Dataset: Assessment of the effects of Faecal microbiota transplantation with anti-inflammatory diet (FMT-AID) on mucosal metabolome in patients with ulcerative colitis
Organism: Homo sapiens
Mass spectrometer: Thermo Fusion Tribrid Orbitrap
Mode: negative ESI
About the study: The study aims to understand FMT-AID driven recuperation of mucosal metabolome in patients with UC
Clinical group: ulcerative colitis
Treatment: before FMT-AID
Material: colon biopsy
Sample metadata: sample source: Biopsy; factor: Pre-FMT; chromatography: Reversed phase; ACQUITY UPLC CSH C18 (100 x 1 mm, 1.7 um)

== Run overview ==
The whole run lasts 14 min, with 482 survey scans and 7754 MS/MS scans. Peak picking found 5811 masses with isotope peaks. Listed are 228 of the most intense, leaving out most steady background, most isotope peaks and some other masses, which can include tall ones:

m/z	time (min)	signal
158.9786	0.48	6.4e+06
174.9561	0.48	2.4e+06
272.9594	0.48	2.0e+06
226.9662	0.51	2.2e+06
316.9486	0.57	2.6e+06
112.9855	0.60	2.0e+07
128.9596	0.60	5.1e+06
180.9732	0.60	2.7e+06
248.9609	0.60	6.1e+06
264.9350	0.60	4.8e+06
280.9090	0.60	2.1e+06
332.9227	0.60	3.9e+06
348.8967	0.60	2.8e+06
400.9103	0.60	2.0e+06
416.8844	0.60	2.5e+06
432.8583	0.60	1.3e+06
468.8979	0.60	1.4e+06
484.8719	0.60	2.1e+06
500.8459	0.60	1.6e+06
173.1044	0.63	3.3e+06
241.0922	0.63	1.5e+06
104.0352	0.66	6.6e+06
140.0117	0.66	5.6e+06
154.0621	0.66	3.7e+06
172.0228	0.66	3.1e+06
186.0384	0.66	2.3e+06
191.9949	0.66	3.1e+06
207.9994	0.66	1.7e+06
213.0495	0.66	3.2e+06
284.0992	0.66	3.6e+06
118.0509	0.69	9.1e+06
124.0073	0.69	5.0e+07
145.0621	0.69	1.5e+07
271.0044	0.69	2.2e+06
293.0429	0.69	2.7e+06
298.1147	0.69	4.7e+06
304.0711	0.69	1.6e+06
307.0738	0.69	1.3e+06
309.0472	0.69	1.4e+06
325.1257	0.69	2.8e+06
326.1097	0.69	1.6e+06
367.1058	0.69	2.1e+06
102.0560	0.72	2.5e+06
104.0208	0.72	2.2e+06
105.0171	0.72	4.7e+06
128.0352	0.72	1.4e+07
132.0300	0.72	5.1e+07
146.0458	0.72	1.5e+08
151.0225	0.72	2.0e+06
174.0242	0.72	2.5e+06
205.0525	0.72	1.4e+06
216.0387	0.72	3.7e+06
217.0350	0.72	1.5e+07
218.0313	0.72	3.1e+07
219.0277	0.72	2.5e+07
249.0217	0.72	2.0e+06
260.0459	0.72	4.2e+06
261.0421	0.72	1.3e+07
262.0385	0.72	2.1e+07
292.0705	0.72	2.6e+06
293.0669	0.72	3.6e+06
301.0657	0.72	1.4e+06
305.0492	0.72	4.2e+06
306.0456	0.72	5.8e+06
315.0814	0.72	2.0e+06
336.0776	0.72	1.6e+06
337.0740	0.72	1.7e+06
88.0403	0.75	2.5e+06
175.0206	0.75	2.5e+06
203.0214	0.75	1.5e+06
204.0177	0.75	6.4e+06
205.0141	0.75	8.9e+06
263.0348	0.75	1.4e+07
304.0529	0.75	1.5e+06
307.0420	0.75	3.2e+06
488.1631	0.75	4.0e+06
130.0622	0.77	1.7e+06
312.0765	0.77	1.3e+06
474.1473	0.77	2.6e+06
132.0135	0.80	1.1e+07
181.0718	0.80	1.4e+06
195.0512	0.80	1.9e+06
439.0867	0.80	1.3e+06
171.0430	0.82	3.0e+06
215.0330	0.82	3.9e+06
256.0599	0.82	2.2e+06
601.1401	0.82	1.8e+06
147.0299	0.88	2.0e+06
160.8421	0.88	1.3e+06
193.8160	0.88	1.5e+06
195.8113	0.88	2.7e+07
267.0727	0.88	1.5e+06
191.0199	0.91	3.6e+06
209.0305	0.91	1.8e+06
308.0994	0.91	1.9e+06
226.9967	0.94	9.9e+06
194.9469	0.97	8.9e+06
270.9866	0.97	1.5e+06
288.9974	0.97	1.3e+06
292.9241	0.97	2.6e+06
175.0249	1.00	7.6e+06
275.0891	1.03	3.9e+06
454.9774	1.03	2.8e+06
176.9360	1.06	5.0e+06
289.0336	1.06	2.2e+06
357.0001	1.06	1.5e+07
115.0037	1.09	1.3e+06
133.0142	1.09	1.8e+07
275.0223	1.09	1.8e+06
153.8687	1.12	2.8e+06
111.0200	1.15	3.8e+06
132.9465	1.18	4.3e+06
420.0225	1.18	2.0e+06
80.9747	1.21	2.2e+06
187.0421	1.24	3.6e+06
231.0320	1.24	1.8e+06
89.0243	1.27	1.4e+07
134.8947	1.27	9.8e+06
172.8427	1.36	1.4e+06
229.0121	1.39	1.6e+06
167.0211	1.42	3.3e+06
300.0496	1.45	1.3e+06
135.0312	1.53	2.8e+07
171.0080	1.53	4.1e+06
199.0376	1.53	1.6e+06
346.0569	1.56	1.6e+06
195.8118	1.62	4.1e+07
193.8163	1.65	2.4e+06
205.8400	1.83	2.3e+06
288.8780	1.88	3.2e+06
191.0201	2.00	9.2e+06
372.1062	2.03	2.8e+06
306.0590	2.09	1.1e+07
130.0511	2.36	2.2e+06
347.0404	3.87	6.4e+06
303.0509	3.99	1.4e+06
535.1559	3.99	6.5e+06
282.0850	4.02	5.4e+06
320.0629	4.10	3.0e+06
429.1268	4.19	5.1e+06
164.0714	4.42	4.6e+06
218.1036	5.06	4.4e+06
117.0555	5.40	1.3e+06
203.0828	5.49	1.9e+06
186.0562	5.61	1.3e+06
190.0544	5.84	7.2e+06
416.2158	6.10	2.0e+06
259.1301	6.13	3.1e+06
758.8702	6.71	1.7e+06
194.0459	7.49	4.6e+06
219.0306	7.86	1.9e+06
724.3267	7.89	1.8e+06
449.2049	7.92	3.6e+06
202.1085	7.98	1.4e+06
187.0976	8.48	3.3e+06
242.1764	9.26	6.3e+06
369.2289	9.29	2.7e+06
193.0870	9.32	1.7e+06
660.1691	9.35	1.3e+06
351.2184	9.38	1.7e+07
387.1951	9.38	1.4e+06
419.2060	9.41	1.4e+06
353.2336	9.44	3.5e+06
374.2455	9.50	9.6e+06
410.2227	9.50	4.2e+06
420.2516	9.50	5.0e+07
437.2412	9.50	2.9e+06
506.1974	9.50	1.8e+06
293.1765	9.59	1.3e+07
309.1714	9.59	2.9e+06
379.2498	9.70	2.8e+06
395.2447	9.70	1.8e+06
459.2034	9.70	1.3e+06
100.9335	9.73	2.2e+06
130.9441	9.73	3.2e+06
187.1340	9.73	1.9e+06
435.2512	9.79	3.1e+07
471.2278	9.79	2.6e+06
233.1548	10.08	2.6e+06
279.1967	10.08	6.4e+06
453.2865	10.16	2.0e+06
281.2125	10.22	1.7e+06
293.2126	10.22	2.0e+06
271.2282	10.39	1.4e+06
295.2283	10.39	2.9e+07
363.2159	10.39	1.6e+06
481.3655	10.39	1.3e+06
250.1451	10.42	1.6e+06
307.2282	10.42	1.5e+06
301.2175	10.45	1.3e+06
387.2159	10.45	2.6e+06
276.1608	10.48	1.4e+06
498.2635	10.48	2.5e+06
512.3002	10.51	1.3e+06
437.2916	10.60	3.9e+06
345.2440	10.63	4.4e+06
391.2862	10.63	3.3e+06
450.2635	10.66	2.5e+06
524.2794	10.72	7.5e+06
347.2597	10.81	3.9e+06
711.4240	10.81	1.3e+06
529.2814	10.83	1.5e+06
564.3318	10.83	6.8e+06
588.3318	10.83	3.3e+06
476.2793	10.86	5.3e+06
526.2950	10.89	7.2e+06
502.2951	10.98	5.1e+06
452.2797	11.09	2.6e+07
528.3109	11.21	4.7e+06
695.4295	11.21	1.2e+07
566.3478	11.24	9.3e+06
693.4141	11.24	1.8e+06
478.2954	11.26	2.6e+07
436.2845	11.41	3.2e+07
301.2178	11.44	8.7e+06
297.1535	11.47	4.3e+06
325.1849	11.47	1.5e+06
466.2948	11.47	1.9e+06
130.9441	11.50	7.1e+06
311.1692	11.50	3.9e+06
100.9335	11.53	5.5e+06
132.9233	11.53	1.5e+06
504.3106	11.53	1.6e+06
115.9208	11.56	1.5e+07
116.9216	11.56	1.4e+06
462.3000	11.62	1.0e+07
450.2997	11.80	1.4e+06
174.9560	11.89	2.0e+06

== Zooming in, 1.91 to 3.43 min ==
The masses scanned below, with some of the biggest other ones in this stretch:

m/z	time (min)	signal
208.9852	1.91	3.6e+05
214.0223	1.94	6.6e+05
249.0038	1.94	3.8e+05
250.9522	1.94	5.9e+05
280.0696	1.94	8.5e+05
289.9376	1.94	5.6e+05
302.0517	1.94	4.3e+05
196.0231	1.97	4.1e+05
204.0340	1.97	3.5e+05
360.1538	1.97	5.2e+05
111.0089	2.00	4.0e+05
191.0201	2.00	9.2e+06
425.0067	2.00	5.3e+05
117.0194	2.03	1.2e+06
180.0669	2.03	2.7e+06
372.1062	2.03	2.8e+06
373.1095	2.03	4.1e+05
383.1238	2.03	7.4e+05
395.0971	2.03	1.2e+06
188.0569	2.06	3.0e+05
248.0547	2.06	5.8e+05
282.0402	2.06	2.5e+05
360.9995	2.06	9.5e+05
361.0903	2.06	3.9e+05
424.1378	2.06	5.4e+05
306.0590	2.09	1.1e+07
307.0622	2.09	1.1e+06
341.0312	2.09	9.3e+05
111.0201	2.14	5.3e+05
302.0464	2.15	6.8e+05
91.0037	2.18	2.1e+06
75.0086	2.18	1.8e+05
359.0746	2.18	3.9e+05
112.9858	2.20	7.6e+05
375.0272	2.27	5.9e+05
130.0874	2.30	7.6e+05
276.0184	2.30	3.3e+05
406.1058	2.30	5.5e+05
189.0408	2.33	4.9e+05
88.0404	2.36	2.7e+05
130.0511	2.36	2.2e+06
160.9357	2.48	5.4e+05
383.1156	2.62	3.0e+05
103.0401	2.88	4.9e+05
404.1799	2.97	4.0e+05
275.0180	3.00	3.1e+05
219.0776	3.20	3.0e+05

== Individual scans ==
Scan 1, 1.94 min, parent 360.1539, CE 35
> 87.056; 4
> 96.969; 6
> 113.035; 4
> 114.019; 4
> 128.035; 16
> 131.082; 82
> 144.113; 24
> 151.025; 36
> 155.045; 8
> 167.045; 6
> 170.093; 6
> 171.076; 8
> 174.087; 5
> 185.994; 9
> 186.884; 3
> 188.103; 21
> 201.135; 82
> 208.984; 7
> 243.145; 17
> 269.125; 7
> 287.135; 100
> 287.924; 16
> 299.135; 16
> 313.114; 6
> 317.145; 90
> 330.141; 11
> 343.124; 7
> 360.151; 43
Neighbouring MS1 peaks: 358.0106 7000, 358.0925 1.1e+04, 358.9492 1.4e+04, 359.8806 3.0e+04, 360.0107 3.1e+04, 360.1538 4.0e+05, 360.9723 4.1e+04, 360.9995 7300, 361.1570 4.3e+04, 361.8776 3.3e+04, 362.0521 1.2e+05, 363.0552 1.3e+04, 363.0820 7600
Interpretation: Mass differences fit CH2O to 330.141, HNCO to 317.145. No confident formula. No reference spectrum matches.

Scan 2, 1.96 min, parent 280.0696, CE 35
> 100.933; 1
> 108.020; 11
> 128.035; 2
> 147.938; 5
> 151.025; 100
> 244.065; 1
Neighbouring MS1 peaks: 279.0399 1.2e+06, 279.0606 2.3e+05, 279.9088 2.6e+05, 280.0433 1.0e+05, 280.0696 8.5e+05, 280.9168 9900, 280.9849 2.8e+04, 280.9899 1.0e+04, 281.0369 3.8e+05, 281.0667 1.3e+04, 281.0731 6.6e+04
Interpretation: Assigned product ions: 151.025 C5H3N4O2-, 108.020 C4H2N3O-. Ion C10H10N5O5-, likely [M-H]- of C10H11N5O5; structure open. Confidence 0.99. Likely class: Carboxylic acids and derivatives.

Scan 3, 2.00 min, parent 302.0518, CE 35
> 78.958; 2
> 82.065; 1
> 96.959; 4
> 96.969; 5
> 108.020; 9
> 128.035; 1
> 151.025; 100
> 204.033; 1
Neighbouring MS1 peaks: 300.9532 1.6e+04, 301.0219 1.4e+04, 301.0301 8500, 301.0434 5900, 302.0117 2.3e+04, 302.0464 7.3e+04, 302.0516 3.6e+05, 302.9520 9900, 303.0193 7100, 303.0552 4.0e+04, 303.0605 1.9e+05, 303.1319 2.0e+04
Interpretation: Elutes with scan 2, and together they fit one molecule, C10H11N5O5, as [M-H]- there and [M+Na-2H]- here. So this ion is probably C10H9N5NaO5-.

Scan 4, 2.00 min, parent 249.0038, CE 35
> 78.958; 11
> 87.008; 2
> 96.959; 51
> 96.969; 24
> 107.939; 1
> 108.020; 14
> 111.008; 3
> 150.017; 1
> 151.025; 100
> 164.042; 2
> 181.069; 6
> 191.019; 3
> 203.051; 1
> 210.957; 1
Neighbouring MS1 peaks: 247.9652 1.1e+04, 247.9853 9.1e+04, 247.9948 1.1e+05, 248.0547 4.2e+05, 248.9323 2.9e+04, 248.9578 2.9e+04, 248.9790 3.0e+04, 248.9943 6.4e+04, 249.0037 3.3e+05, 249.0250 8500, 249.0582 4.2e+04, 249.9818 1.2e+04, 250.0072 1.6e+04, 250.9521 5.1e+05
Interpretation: Mass differences fit H3PO4 to 151.025. No confident formula. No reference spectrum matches.

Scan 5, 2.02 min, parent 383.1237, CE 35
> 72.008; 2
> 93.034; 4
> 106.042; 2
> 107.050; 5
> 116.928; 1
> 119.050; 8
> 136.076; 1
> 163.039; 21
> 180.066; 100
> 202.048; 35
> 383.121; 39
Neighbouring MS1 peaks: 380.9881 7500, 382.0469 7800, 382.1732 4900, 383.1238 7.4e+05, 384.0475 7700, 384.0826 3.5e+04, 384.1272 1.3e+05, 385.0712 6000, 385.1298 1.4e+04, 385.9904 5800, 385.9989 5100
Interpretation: Assigned product ions: 202.048 C9H9NNaO3-, 180.066 C9H10NO3-. Tyrosine, C9H11NO3, [2M+Na-2H]-, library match (level 2). SMILES NC(Cc1ccc(O)cc1)C(=O)O. Compound class: Carboxylic acids and derivatives.

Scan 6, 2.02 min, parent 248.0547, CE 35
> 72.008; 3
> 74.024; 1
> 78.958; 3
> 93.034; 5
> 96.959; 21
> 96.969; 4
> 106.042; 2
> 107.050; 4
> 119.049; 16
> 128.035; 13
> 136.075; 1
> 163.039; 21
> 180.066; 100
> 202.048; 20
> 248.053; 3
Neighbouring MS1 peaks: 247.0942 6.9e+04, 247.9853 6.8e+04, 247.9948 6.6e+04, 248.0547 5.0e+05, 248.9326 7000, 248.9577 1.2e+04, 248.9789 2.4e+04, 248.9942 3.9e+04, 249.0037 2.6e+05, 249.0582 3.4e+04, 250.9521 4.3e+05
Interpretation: Appears at about the same time as scan 5, and together they fit one molecule, C9H11NO3, as [2M+Na-2H]- there and [M-H+HCOONa]- here. That would make the ion C10H11NNaO5-.

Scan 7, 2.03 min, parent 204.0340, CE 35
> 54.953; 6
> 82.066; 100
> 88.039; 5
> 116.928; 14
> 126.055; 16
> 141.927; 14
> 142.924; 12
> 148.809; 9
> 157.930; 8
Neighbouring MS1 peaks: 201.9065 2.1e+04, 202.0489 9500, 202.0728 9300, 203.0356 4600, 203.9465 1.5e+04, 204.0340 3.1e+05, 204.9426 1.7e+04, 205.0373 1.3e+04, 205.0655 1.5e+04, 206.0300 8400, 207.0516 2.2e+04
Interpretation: Tentative composition C7H10NO4S-. Confidence 0.85. Likely class: Carboxylic acids and derivatives.

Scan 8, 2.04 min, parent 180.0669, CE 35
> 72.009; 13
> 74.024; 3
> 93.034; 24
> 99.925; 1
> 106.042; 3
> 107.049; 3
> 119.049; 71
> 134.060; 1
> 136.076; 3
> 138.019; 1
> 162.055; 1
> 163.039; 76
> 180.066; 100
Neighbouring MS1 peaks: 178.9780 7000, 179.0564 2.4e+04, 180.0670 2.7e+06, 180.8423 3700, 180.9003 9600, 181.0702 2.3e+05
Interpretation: Comes out with scan 5, and the two masses fit one molecule, C9H11NO3, as [2M+Na-2H]- there and [M-H]- here. Tyrosine, C9H11NO3, [M-H]-, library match (level 2). SMILES NC(Cc1ccc(O)cc1)C(=O)O

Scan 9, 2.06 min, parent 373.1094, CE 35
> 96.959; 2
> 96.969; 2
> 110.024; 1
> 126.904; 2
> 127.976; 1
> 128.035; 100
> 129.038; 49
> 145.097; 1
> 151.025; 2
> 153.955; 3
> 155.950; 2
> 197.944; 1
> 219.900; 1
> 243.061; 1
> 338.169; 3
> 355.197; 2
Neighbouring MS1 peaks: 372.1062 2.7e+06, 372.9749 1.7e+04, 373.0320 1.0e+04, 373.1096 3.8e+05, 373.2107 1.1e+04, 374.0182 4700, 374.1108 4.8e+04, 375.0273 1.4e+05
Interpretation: No confident formula. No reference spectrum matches.

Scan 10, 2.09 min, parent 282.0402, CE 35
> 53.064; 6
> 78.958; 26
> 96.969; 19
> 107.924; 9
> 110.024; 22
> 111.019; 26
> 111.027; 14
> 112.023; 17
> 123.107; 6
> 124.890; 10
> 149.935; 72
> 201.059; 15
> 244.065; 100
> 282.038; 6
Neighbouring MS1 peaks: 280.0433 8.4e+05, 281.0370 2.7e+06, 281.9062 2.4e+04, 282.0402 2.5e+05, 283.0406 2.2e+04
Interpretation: No confident formula. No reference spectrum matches.

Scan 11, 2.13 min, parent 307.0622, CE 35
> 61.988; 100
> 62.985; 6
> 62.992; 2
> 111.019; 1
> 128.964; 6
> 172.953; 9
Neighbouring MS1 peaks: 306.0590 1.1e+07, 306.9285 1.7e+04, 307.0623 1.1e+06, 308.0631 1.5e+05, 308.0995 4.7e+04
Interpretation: No confident formula. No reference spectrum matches.

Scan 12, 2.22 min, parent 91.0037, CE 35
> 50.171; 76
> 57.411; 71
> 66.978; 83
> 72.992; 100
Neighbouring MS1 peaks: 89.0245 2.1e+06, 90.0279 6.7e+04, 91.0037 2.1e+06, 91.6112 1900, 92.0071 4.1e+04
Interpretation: Mass differences fit H2O to 72.992. Tentative composition C2H3O4-. This scan alone may not settle the call. Much of the strong signal is not assigned to this ion.

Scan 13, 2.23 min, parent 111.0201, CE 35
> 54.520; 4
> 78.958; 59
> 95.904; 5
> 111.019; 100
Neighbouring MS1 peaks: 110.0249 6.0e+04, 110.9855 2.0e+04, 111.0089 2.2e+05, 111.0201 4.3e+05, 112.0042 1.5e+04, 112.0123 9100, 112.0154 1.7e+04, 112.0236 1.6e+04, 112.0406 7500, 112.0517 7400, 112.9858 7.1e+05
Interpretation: Tentative composition C4H3N2O2-. This scan alone may not settle the call.

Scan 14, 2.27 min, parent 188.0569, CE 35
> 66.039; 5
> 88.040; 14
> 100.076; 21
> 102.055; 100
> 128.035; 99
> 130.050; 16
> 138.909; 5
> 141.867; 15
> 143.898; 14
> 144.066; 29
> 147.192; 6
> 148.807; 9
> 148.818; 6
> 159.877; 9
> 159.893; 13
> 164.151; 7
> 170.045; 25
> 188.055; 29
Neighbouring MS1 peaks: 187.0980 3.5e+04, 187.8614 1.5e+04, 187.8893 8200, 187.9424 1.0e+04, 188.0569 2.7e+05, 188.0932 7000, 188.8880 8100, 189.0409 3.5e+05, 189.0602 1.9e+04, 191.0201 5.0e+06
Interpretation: The precursor loses H2O (water) to 170.045, CO2 (carbon dioxide) to 144.066, C2H4O2 (acetic acid) to 128.035. Level 3: C7H11NO5 | [M-H]- | N-acetyl-dl-glutamic acid or isomer | C(CC(NC(C)=O)C(=O)O)C(=O)O. Class: Organic acids and derivatives / Carboxylic acids and derivatives.

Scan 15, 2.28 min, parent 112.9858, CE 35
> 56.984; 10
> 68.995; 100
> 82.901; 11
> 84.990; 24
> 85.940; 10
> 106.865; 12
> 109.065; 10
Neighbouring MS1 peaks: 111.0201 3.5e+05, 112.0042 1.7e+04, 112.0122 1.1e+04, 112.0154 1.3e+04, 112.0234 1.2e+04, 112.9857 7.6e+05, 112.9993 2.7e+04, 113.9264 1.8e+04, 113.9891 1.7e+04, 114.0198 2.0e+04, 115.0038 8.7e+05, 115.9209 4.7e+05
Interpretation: Fragments: 84.990 CF3O-, 68.995 CF3-. Composition C2F3O2-; not identified further. Confidence 0.99.

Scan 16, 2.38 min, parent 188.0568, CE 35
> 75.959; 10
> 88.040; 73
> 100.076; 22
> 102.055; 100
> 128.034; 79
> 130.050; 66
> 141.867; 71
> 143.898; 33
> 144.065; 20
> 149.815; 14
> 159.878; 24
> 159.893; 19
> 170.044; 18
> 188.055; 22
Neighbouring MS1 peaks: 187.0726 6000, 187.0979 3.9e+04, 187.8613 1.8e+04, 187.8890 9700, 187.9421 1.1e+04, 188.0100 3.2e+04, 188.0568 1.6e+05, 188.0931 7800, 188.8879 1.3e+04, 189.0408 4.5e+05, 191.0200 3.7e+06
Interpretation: Assigned product ions: 128.034 C5H6NO3-, 102.055 C4H8NO2-, 88.040 C3H6NO2-. Composition C7H10NO5-; not identified further. Confidence 1.00. Likely class: Carboxylic acids and derivatives.

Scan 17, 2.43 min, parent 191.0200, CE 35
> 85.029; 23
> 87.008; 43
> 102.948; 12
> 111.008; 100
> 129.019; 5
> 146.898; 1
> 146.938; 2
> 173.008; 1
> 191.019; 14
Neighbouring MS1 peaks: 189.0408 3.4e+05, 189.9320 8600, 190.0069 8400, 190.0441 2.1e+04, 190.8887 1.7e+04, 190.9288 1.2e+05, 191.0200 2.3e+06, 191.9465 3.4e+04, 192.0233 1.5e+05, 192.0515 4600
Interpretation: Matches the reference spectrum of Citric acid. Formula C6H8O7, ion [M-H]-, structure O=C(O)CC(O)(CC(=O)O)C(=O)O. (Carboxylic acids and derivatives)

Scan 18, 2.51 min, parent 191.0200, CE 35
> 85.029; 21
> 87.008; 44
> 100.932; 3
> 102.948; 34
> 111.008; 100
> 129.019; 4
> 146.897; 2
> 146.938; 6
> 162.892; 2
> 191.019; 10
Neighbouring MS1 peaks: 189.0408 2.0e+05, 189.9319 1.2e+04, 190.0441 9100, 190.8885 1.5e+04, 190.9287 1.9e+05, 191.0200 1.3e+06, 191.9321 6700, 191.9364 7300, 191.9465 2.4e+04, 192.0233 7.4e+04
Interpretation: [M-H]-, C6H8O7, O=C(O)C(O)(CC(=O)O)CC(=O)O, Citric acid [level 2]. Compound class: Carboxylic acids and derivatives.

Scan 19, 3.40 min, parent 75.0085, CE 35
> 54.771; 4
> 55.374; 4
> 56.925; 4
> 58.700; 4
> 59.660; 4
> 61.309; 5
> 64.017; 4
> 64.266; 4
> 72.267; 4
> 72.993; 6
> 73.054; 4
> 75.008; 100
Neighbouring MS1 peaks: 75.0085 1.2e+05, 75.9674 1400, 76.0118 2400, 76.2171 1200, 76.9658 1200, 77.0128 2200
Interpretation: Tentative composition C2H3O3-.

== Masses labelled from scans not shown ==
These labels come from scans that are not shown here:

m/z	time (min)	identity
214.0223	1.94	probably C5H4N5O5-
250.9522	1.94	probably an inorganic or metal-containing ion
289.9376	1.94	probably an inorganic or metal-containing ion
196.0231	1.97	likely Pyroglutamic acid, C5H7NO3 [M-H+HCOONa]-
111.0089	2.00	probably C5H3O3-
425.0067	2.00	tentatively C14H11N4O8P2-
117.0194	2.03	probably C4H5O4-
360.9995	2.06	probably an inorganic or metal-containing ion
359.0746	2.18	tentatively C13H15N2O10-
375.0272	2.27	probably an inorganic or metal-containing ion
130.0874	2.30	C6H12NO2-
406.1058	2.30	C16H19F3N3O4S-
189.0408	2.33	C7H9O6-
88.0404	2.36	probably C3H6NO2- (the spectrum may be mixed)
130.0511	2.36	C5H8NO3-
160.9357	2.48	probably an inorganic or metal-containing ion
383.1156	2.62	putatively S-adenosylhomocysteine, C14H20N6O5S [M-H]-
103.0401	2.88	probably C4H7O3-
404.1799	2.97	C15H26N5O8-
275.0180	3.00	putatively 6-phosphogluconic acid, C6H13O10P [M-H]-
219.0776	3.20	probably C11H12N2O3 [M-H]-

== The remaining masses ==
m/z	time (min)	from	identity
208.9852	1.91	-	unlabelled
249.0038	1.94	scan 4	unlabelled
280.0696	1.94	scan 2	probably C10H11N5O5 [M-H]-
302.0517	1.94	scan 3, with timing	probably [M+Na-2H]- of the molecule that gives 280.0696 (C10H11N5O5)
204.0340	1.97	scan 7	tentatively C7H10NO4S-
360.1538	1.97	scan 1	unlabelled
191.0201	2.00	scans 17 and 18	putatively Citric acid, C6H8O7 [M-H]-
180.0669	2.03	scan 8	putatively Tyrosine, C9H11NO3 [M-H]-
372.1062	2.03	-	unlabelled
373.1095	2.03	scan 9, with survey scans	probably an isotope peak of 372.1062
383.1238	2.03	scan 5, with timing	probably [2M+Na-2H]- of the molecule that gives 180.0669 (putatively Tyrosine)
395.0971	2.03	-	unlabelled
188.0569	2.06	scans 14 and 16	tentatively N-acetyl-dl-glutamic acid or an isomer, C7H11NO5 [M-H]-
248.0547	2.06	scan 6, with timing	probably [M-H+HCOONa]- of the molecule that gives 180.0669 (putatively Tyrosine)
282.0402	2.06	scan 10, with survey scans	probably an isotope peak of 279.0399
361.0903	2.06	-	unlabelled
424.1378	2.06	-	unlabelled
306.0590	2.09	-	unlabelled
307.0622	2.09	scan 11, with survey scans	probably an isotope peak of 306.0590
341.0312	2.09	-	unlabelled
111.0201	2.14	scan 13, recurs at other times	tentatively C4H3N2O2- (perhaps background, or a peak's tail)
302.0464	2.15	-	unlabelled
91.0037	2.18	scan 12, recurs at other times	tentatively C2H3O4- (the spectrum may be mixed) (perhaps background, or a peak's tail)
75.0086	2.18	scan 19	tentatively C2H3O3-
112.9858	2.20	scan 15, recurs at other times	C2F3O2- (perhaps background, or a peak's tail)
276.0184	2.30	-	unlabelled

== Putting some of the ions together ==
- At 1.94 min, 2 masses probably come from one molecule, C10H11N5O5: 280.0696 [M-H]- and 302.0517 [M+Na-2H]-.
- At 2.03 min, 3 masses probably come from one molecule, putatively Tyrosine (C9H11NO3): 180.0669 [M-H]-, 248.0547 [M-H+HCOONa]- and 383.1238 [2M+Na-2H]-.